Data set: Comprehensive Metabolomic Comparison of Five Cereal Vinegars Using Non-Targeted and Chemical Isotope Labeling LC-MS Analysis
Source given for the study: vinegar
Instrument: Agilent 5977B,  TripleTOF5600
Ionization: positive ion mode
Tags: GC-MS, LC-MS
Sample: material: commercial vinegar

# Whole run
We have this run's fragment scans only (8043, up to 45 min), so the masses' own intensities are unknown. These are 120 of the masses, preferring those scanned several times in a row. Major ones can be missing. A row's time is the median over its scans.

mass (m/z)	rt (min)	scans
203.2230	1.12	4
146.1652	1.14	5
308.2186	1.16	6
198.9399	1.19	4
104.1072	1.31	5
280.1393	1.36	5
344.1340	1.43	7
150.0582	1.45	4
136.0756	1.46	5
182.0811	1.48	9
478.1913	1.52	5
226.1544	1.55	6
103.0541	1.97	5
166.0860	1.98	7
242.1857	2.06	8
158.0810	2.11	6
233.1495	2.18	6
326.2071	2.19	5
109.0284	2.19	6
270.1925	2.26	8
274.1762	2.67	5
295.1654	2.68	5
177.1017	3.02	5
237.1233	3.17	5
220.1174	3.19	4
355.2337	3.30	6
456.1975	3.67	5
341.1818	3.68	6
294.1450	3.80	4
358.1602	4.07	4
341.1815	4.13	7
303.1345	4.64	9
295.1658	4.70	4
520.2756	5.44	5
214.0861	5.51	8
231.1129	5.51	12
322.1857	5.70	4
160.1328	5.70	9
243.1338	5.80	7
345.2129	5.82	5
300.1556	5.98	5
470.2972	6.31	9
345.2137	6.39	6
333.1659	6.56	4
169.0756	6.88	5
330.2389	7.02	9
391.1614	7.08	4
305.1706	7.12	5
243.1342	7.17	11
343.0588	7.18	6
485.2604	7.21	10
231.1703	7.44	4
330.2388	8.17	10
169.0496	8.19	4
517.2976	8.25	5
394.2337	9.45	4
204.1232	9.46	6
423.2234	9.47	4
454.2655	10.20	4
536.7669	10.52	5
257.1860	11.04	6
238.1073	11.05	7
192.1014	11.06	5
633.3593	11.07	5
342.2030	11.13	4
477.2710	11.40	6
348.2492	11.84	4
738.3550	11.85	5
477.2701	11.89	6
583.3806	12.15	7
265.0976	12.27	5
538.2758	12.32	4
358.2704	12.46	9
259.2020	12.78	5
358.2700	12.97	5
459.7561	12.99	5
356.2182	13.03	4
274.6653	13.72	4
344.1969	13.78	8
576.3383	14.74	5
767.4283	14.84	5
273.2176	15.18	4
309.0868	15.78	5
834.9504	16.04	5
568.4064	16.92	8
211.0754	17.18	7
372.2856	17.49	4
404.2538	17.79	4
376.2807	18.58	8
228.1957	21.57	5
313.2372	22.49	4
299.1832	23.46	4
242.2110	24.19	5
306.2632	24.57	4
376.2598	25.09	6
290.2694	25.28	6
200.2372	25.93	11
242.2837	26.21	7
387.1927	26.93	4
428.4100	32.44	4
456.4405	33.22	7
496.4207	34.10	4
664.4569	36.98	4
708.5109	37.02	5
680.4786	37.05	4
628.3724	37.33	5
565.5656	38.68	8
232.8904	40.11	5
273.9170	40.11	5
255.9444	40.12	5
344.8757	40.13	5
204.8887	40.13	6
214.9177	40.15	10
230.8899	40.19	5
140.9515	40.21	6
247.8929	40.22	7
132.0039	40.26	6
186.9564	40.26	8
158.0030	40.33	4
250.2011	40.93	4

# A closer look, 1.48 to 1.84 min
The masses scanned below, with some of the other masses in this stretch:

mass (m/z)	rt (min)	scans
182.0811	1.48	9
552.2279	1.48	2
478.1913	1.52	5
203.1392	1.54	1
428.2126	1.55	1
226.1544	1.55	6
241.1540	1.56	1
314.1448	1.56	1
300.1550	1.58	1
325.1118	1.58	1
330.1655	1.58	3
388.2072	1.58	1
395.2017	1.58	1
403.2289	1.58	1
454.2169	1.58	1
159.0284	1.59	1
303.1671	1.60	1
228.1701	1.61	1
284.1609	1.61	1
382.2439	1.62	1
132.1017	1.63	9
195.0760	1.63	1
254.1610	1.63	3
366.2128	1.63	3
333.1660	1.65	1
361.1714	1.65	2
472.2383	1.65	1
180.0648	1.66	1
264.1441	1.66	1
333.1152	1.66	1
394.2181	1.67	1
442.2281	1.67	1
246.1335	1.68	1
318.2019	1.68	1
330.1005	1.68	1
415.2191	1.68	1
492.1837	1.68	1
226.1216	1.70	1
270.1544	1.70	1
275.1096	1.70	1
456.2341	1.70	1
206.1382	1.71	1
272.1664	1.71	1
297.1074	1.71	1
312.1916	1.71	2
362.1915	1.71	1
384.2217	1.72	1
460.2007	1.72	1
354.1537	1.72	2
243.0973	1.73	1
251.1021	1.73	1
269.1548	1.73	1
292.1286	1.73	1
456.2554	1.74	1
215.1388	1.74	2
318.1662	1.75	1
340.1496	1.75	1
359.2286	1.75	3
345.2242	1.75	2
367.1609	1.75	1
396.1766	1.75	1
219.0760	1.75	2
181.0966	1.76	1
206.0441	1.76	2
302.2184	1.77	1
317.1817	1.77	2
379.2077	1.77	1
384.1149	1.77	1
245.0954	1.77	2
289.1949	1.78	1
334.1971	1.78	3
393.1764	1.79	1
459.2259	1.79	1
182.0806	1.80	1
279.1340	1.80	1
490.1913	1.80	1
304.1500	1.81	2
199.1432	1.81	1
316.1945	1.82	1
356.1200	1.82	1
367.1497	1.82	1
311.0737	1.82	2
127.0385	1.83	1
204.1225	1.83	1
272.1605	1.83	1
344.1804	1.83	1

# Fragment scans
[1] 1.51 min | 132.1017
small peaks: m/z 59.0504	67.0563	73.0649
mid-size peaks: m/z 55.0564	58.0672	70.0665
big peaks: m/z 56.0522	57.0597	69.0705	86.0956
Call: Tentative composition C6H14NO2+. May be an in-source fragment. Much of the strong signal is not assigned to this ion.

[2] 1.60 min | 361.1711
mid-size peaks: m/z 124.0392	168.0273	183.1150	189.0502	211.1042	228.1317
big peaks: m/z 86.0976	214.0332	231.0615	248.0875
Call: C14H25N4O7+; most likely C14H24N4O7 as [M+H]+. No structure assigned. Class: Polypeptides.
Structure candidates for C14H24N4O7 [M+H]+, most likely first: Ile-Asn-Asp, CCC(C)C(N)C(=O)NC(CC(N)=O)C(=O)NC(CC(=O)O)C(=O)O 11% | Leu-Asn-Asp, CC(C)CC(N)C(=O)NC(CC(N)=O)C(=O)NC(CC(=O)O)C(=O)O 4% | not listed 85%
Assigned peaks: 124.0392 C6H6NO2+ | 189.0502 C6H9N2O5+ (C8H16N2O2 lost) | 211.1042 C5H15N4O5+ (C9H10O2 lost) | 214.0332 C6H6N4O5+• | 231.0615 C8H11N2O6+ (C6H14N2O lost) | 248.0875 C8H14N3O6+ (C6H11NO lost)

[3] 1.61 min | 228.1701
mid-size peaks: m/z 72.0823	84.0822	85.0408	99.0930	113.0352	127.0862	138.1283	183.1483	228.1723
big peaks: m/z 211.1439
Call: C11H22N3O2+; most likely C11H21N3O2 as [M+H]+. No structure assigned. This scan alone may not settle the call.
Structure candidates for C11H21N3O2 [M+H]+, most likely first: CC(C)CC1NC(=O)C(CCCN)NC1=O (in silico) 8% | 3-(4-aminobutyl)-6-propan-2-ylpiperazine-2,5-dione, CC(C)C1NC(=O)C(CCCCN)NC1=O (in silico) 4% | not listed 88%
Assigned peaks: 113.0352 C4H5N2O2+ (C7H17N lost) | 127.0862 C6H11N2O+ (C5H11NO lost) | 138.1283 C9H16N+ (C2H6N2O2 lost) | 211.1439 C11H19N2O2+ (NH3 lost) | 228.1723 C11H22N3O2+ precursor

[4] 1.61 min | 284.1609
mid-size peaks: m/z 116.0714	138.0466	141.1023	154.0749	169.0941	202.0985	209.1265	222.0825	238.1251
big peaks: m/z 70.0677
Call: Tentative composition C13H22N3O4+.

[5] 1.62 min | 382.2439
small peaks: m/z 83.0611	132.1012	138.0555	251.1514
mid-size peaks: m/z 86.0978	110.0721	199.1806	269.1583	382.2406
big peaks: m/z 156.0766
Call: Tentatively CCC(C)C(NC(=O)C(N)CC(C)C)C(=O)NC(Cc1cnc[nH]1)C(=O)O or a related isomer (C18H31N5O4, [M+H]+). Class: Polypeptides.
Assigned peaks: 110.0721 C5H8N3+ | 138.0555 C7H8NO2+ | 156.0766 C6H10N3O2+ | 199.1806 C11H23N2O+ (C7H9N3O3 lost) | 251.1514 C12H19N4O2+ (C6H13NO2 lost)

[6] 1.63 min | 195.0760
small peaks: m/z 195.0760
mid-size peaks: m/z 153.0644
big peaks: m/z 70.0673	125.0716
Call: Ion formula C9H11N2O3+; adduct and structure open. This scan alone may not settle the call.
Assigned peaks: 125.0716 C6H9N2O+ (C3H2O2 lost) | 195.0760 C9H11N2O3+ precursor

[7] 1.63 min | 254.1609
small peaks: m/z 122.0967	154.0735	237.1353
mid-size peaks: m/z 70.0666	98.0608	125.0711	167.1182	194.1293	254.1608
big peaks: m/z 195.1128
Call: Tentatively Verpacamide A, NC(N)=NCCCC1NC(=O)C2CCCN2C1=O or a related isomer (C11H19N5O2, [M+H]+). Class: Carboxylic acids and derivatives.
Assigned peaks: 98.0608 C5H8NO+ (C6H12N4O lost) | 122.0967 C8H12N+ (C3H8N4O2 lost) | 125.0711 C6H9N2O+ (C5H11N3O lost) | 154.0735 C5H8N5O+ (C6H12O lost) | 167.1182 C9H15N2O+ (C2H5N3O lost) | 194.1293 C10H16N3O+ (CH4N2O lost) | 195.1128 C10H15N2O2+ (CH5N3 lost) | 237.1353 C11H17N4O2+ (NH3 lost) | 254.1608 C11H20N5O2+ precursor

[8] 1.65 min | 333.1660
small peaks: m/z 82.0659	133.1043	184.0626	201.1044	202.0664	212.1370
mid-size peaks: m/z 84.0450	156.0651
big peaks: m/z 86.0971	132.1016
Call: C14H25N2O7+; most likely C14H24N2O7 as [M+H]+. No structure assigned. Class: Carboxylic acids and derivatives.
Assigned peaks: 82.0659 C5H8N+ | 84.0450 C4H6NO+ | 86.0971 C5H12N+ | 132.1016 C6H14NO2+ | 156.0651 C7H10NO3+ (C7H15NO4 lost)

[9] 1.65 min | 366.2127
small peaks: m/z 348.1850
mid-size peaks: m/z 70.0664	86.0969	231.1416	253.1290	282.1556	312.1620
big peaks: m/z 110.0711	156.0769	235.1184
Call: C17H28N5O4+; most likely C17H27N5O4 as [M+H]+. No structure assigned.
Structure candidates for C17H27N5O4 [M+H]+, most likely first: CC(C)CC(N)C(=O)N1CCCC1C(=O)NC(Cc1cnc[nH]1)C(=O)O 49% | CCC(C)C(N)C(=O)N1CCCC1C(=O)NC(Cc1cnc[nH]1)C(=O)O 6% | not listed 45%
Assigned peaks: 86.0969 C5H12N+ | 110.0711 C5H8N3+ | 156.0769 C6H10N3O2+ | 235.1184 C11H15N4O2+ (C6H13NO2 lost) | 253.1290 C11H17N4O3+ (C6H11NO lost) | 282.1556 C12H20N5O3+ (C5H8O lost)

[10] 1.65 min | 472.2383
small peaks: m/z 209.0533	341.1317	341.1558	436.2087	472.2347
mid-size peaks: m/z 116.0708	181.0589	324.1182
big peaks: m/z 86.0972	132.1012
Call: C20H34N5O8+; most likely C20H33N5O8 as [M+H]+. No structure assigned. This scan alone may not settle the call.
Assigned peaks: 86.0972 C5H12N+ | 116.0708 C5H10NO2+ | 324.1182 C14H18N3O6+ (C6H16N2O2 lost)

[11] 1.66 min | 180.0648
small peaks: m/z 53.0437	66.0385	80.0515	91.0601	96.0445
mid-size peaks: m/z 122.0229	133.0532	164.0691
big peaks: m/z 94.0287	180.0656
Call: C9H10NO3+; most likely C9H9NO3 as [M+H]+. No structure assigned.
Assigned peaks: 94.0287 C5H4NO+ (C4H6O2 lost) | 96.0445 C5H6NO+ (C4H4O2 lost) | 122.0229 C6H4NO2+ (C3H6O lost) | 133.0532 C8H7NO+• | 180.0656 C9H10NO3+ precursor

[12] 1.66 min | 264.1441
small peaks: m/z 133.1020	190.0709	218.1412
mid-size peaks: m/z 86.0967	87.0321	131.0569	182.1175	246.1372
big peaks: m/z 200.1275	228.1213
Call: C11H22NO6+; most likely C11H21NO6 as [M+H]+. No structure assigned. Class: Carboxylic acids and derivatives.
Structure candidates for C11H21NO6 [M+H]+, most likely first: CC(C)CC(NCC(=O)C(O)C(O)CO)C(=O)O 19% | CC(C)CC(NCC1(O)OCC(O)C1O)C(=O)O (in silico) 6% | not listed 75%
Assigned peaks: 86.0967 C5H12N+ (C6H10O6 lost) | 133.1020 C10H13+ | 182.1175 C10H16NO2+ | 190.0709 C7H12NO5+ (C4H10O lost) | 200.1275 C10H18NO3+ (CH2O2 + H2O lost)

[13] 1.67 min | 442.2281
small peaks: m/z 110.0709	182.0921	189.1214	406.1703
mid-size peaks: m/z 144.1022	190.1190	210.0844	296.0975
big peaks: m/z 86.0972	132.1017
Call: Small ions: 144.1022 C7H14NO2+, 110.0709 C5H8N3+, 86.0972 C5H12N+. Commonly read as 86.0972 (leucine or isoleucine immonium), though other structures fit. Formula: undetermined. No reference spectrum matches.

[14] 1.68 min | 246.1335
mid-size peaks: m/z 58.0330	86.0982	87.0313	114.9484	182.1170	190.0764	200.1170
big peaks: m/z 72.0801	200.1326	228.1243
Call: Appears at about the same time as scan 12, and together they fit one molecule, C11H21NO6, as [M+H]+ there and [M+H-H2O]+ here. So this ion is probably C11H20NO5+.

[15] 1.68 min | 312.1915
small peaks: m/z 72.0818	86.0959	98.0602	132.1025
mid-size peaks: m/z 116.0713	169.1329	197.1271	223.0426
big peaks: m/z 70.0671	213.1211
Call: Ion formula C15H26N3O4+; adduct and structure open. This scan alone may not settle the call. Much of the strong signal is not assigned to this ion.

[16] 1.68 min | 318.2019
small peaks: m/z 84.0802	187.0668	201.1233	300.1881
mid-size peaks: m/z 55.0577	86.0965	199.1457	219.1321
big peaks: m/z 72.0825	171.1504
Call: Ion formula C14H28N3O5+; adduct and structure open. This scan alone may not settle the call.

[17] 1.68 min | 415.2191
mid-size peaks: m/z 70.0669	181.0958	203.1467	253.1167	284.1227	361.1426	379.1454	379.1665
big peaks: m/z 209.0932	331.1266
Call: Formula: undetermined. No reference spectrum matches.

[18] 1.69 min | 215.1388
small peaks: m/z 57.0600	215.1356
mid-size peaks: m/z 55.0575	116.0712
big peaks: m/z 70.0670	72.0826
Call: Ion formula C10H19N2O3+; adduct and structure open. This scan alone may not settle the call. Much of the strong signal is not assigned to this ion.

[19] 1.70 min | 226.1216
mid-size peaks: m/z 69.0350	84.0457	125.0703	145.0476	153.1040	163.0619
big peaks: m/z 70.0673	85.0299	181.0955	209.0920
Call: Formula: undetermined. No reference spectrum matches.

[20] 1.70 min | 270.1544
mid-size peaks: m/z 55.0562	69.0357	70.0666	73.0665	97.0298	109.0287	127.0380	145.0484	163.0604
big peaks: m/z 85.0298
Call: Small ions: 109.0287 C6H5O2+. Formula: undetermined. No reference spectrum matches.

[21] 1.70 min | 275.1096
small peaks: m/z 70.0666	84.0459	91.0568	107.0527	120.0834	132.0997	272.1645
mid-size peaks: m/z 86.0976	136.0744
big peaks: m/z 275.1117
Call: Formula: undetermined. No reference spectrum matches.

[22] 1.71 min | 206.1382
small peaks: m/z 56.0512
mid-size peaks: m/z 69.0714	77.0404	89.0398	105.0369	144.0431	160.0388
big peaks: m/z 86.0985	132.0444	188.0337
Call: Tentative composition C9H20NO4+. This ion alone may not settle the call. Much of the strong signal is not assigned to this ion.

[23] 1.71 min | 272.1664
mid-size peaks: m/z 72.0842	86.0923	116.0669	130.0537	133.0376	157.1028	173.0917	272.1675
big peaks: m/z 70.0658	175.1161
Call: Small ions: 70.0658 C4H8N+. Commonly read as 70.0658 (proline immonium), though other structures fit. Formula: undetermined. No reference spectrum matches.

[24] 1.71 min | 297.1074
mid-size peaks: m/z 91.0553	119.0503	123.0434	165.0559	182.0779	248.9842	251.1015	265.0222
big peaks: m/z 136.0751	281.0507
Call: C13H17N2O6+; most likely C13H16N2O6 as [M+H]+. No structure assigned.

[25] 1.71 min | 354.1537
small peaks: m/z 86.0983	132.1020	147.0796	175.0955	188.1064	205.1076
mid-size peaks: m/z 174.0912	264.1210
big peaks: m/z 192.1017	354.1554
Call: C17H24NO7+; most likely C17H23NO7 as [M+H]+. No structure assigned.
Assigned peaks: 132.1020 C6H14NO2+ | 174.0912 C11H12NO+ (C6H12O6 lost) | 188.1064 C12H14NO+ (C5H10O6 lost) | 192.1017 C11H14NO2+ (C6H10O5 lost) | 205.1076 C9H17O5+ (C8H7NO2 lost) | 354.1554 C17H24NO7+ precursor

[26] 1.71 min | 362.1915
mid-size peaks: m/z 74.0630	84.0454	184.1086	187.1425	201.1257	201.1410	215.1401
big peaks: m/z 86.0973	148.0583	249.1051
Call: Small ions: 86.0973 C5H12N+. Commonly read as 86.0973 (leucine or isoleucine immonium), though other structures fit. Formula: undetermined. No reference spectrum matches.

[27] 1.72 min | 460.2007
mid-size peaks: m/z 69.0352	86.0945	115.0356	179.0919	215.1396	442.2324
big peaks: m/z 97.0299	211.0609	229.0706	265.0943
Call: Formula: undetermined. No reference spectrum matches.

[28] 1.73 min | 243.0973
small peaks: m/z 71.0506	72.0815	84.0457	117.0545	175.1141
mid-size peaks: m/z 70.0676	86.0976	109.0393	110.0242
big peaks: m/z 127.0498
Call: [M+H]+ of C10H14N2O5, probably Thymidine, Cc1cn(C2CC(O)C(CO)O2)c(=O)[nH]c1=O. Class: Pyrimidine nucleosides.
Structure candidates for C10H14N2O5 [M+H]+, most likely first: Thymidine, Cc1cn(C2CC(O)C(CO)O2)c(=O)[nH]c1=O 76% | CC=C1C(=O)NC(=O)N1C1CC(O)C(CO)O1 4% | not listed 20%
Assigned peaks: 72.0815 C4H10N+ (C6H5NO5 lost) | 109.0393 C5H5N2O+ (C5H10O4 lost) | 110.0242 C5H4NO2+ (C5H11NO3 lost) | 117.0545 C5H9O3+ from *C1CC(O)C(CO)O1 | 127.0498 C5H7N2O2+ from *n1cc(C)c(=O)[nH]c1=O

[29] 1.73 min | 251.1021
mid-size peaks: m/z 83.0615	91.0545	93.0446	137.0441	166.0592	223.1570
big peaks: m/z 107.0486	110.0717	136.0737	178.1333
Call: Tentative composition C12H15N2O4+.

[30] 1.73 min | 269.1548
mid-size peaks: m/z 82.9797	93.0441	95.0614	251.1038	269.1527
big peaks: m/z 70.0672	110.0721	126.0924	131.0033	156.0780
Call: Small ions: 95.0614 C5H7N2+. Formula: undetermined. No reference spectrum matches.

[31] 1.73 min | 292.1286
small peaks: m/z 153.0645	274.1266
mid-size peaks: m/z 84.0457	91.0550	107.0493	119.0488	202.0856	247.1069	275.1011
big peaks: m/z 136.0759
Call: Tentative composition C14H18N3O4+. Class: Carboxylic acids and derivatives.
Assigned peaks: 91.0550 C7H7+ | 107.0493 C7H7O+ (C7H11N3O3 lost) | 119.0488 C8H7O+ (C6H11N3O3 lost) | 136.0759 C8H10NO+ (C6H8N2O3 lost) | 202.0856 C12H12NO2+ (C2H6N2O2 lost) | 247.1069 C13H15N2O3+ (CH3NO lost)

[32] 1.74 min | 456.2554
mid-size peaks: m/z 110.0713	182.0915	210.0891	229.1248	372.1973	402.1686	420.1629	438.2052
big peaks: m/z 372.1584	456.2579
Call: Small ions: 110.0713 C5H8N3+. Commonly read as 110.0713 (histidine immonium), though other structures fit. Formula: undetermined. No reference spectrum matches.

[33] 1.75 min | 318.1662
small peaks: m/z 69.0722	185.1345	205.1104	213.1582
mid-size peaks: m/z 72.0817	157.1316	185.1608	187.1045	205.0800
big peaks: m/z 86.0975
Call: Tentative composition C13H24N3O6+. This scan alone may not settle the call.
Assigned peaks: 72.0817 C4H10N+ | 86.0975 C5H12N+

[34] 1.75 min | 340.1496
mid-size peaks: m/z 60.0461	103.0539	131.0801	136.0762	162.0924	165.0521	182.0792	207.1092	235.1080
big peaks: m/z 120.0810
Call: Small ions: 136.0762 C8H10NO+, 120.0810 C8H10N+, 103.0539 C8H7+. Commonly read as 136.0762 (tyrosine immonium), 120.0810 (phenylalanine immonium), though other structures fit. Candidate ion formulas, none certain: C15H22N3O6+, score 0.22. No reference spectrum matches.

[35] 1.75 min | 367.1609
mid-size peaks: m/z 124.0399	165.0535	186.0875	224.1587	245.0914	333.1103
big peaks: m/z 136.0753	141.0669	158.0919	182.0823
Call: C16H23N4O6+; most likely C16H22N4O6 as [M+H]+. No structure assigned.
Structure candidates for C16H22N4O6 [M+H]+, most likely first: Asn-Ala-Tyr, CC(NC(=O)C(N)CC(N)=O)C(=O)NC(Cc1ccc(O)cc1)C(=O)O 47% | not listed 53%
Assigned peaks: 124.0399 C6H6NO2+ | 136.0753 C8H10NO+ | 141.0669 C6H9N2O2+ | 158.0919 C6H12N3O2+ | 165.0535 C7H7N3O2+• | 182.0823 C9H12NO3+ (C7H11N3O3 lost) | 186.0875 C7H12N3O3+ (C9H11NO3 lost) | 245.0914 C13H13N2O3+ (C3H10N2O3 lost)

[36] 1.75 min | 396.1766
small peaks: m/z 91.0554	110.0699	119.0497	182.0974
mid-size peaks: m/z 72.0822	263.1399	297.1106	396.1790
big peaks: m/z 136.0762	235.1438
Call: C18H26N3O7+; most likely C18H25N3O7 as [M+H]+. No structure assigned.
Structure candidates for C18H25N3O7 [M+H]+, most likely first: Tyr-Val-Asp, CC(C)C(NC(=O)C(N)Cc1ccc(O)cc1)C(=O)NC(CC(=O)O)C(=O)O 44% | not listed 56%
Assigned peaks: 91.0554 C7H7+ | 119.0497 C8H7O+ | 136.0762 C8H10NO+ | 182.0974 C13H12N+ | 235.1438 C13H19N2O2+ (C5H7NO5 lost) | 263.1399 C14H19N2O3+ (C4H7NO4 lost) | 297.1106 C16H15N3O3+• | 396.1790 C18H26N3O7+ precursor

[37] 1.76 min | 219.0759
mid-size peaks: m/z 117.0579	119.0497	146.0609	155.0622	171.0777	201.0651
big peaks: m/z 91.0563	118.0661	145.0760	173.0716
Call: C11H11N2O3+; most likely C11H10N2O3 as [M+H]+. No structure assigned.
Assigned peaks: 117.0579 C8H7N+• | 118.0661 C8H8N+ (C3H3NO3 lost) | 119.0497 C8H7O+ (C3H4N2O2 lost) | 145.0760 C9H9N2+ (C2H2O3 lost) | 146.0609 C9H8NO+ (C2H3NO2 lost) | 173.0716 C10H9N2O+ (CH2O2 lost) | 201.0651 C11H9N2O2+ (H2O lost)

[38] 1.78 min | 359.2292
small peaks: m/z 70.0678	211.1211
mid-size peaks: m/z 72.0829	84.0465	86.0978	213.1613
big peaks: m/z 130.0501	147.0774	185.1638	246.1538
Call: Tentative composition C16H31N4O5+. This scan alone may not settle the call.

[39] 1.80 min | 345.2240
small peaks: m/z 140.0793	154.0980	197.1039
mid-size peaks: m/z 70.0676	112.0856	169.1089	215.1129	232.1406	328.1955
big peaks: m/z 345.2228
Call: Ion formula C14H29N6O4+; adduct and structure open. This scan alone may not settle the call.

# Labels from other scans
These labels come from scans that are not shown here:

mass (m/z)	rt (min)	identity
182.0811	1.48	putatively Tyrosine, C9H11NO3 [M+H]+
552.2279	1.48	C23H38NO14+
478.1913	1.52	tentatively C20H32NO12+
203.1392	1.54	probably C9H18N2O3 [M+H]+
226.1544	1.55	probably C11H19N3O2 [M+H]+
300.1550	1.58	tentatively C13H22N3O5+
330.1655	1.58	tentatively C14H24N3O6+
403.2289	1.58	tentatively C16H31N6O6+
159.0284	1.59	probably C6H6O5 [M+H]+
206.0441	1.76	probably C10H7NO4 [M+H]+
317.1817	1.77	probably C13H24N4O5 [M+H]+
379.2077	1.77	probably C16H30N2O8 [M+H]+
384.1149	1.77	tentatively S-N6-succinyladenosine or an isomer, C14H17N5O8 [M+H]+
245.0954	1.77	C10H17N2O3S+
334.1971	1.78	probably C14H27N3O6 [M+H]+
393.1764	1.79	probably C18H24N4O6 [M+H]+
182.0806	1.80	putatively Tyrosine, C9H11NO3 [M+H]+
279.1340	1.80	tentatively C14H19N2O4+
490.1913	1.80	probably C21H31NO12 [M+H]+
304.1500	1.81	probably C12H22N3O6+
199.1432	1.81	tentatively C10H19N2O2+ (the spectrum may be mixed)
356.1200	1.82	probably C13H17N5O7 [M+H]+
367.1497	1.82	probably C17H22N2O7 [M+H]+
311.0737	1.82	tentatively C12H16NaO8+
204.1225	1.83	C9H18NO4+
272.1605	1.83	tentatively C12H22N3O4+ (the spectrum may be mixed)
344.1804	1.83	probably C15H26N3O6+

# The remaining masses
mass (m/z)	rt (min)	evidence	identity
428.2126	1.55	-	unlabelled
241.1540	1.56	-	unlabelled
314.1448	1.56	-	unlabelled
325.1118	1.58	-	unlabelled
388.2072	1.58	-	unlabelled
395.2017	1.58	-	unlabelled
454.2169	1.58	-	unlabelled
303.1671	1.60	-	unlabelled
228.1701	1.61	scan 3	probably C11H21N3O2 [M+H]+
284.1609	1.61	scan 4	tentatively C13H22N3O4+
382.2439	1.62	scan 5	tentatively CCC(C)C(NC(=O)C(N)CC(C)C)C(=O)NC(Cc1cnc[nH]1)C(=O)O or an isomer, C18H31N5O4 [M+H]+
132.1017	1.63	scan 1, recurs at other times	tentatively C6H14NO2+ (the spectrum may be mixed) (perhaps background, or a peak's tail)
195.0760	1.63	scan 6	probably C9H11N2O3+
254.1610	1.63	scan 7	tentatively Verpacamide A or an isomer, C11H19N5O2 [M+H]+
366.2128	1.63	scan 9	probably C17H27N5O4 [M+H]+
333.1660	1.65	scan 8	probably C14H24N2O7 [M+H]+
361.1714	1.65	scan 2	probably C14H24N4O7 [M+H]+
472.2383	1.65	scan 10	probably C20H33N5O8 [M+H]+
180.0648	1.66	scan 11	probably C9H9NO3 [M+H]+
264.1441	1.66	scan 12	probably C11H21NO6 [M+H]+
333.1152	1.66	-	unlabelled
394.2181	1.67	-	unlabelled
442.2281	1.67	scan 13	unlabelled
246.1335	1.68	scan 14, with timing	probably [M+H-H2O]+ of the molecule that gives 264.1441 (C11H21NO6)
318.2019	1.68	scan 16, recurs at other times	probably C14H28N3O5+ (perhaps background, or a peak's tail)
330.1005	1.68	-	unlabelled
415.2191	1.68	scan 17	unlabelled
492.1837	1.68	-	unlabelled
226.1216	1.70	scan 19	unlabelled
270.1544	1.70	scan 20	unlabelled
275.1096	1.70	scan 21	unlabelled
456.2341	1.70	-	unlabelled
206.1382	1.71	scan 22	tentatively C9H20NO4+ (the spectrum may be mixed)
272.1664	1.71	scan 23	unlabelled
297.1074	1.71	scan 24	probably C13H16N2O6 [M+H]+
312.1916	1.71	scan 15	probably C15H26N3O4+ (the spectrum may be mixed)
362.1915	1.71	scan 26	unlabelled
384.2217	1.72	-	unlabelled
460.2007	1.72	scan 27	unlabelled
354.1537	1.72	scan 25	probably C17H23NO7 [M+H]+
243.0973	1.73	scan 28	likely Thymidine, C10H14N2O5 [M+H]+
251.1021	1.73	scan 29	tentatively C12H15N2O4+
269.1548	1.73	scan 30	unlabelled
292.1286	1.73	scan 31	tentatively C14H18N3O4+
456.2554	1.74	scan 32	unlabelled
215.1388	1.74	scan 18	probably C10H19N2O3+ (the spectrum may be mixed)
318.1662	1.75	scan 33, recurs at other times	tentatively C13H24N3O6+ (perhaps background, or a peak's tail)
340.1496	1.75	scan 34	unlabelled
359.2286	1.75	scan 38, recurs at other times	tentatively C16H31N4O5+ (perhaps background, or a peak's tail)
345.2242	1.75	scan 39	probably C14H29N6O4+
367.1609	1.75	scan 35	probably C16H22N4O6 [M+H]+
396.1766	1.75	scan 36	probably C18H25N3O7 [M+H]+
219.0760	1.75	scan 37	probably C11H10N2O3 [M+H]+
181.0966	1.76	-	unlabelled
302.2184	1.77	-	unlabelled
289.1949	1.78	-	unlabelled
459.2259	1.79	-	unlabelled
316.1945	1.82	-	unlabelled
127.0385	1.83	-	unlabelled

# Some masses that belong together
- At 1.66 min, 2 masses probably come from one molecule, C11H21NO6: 264.1441 [M+H]+ and 246.1335 [M+H-H2O]+.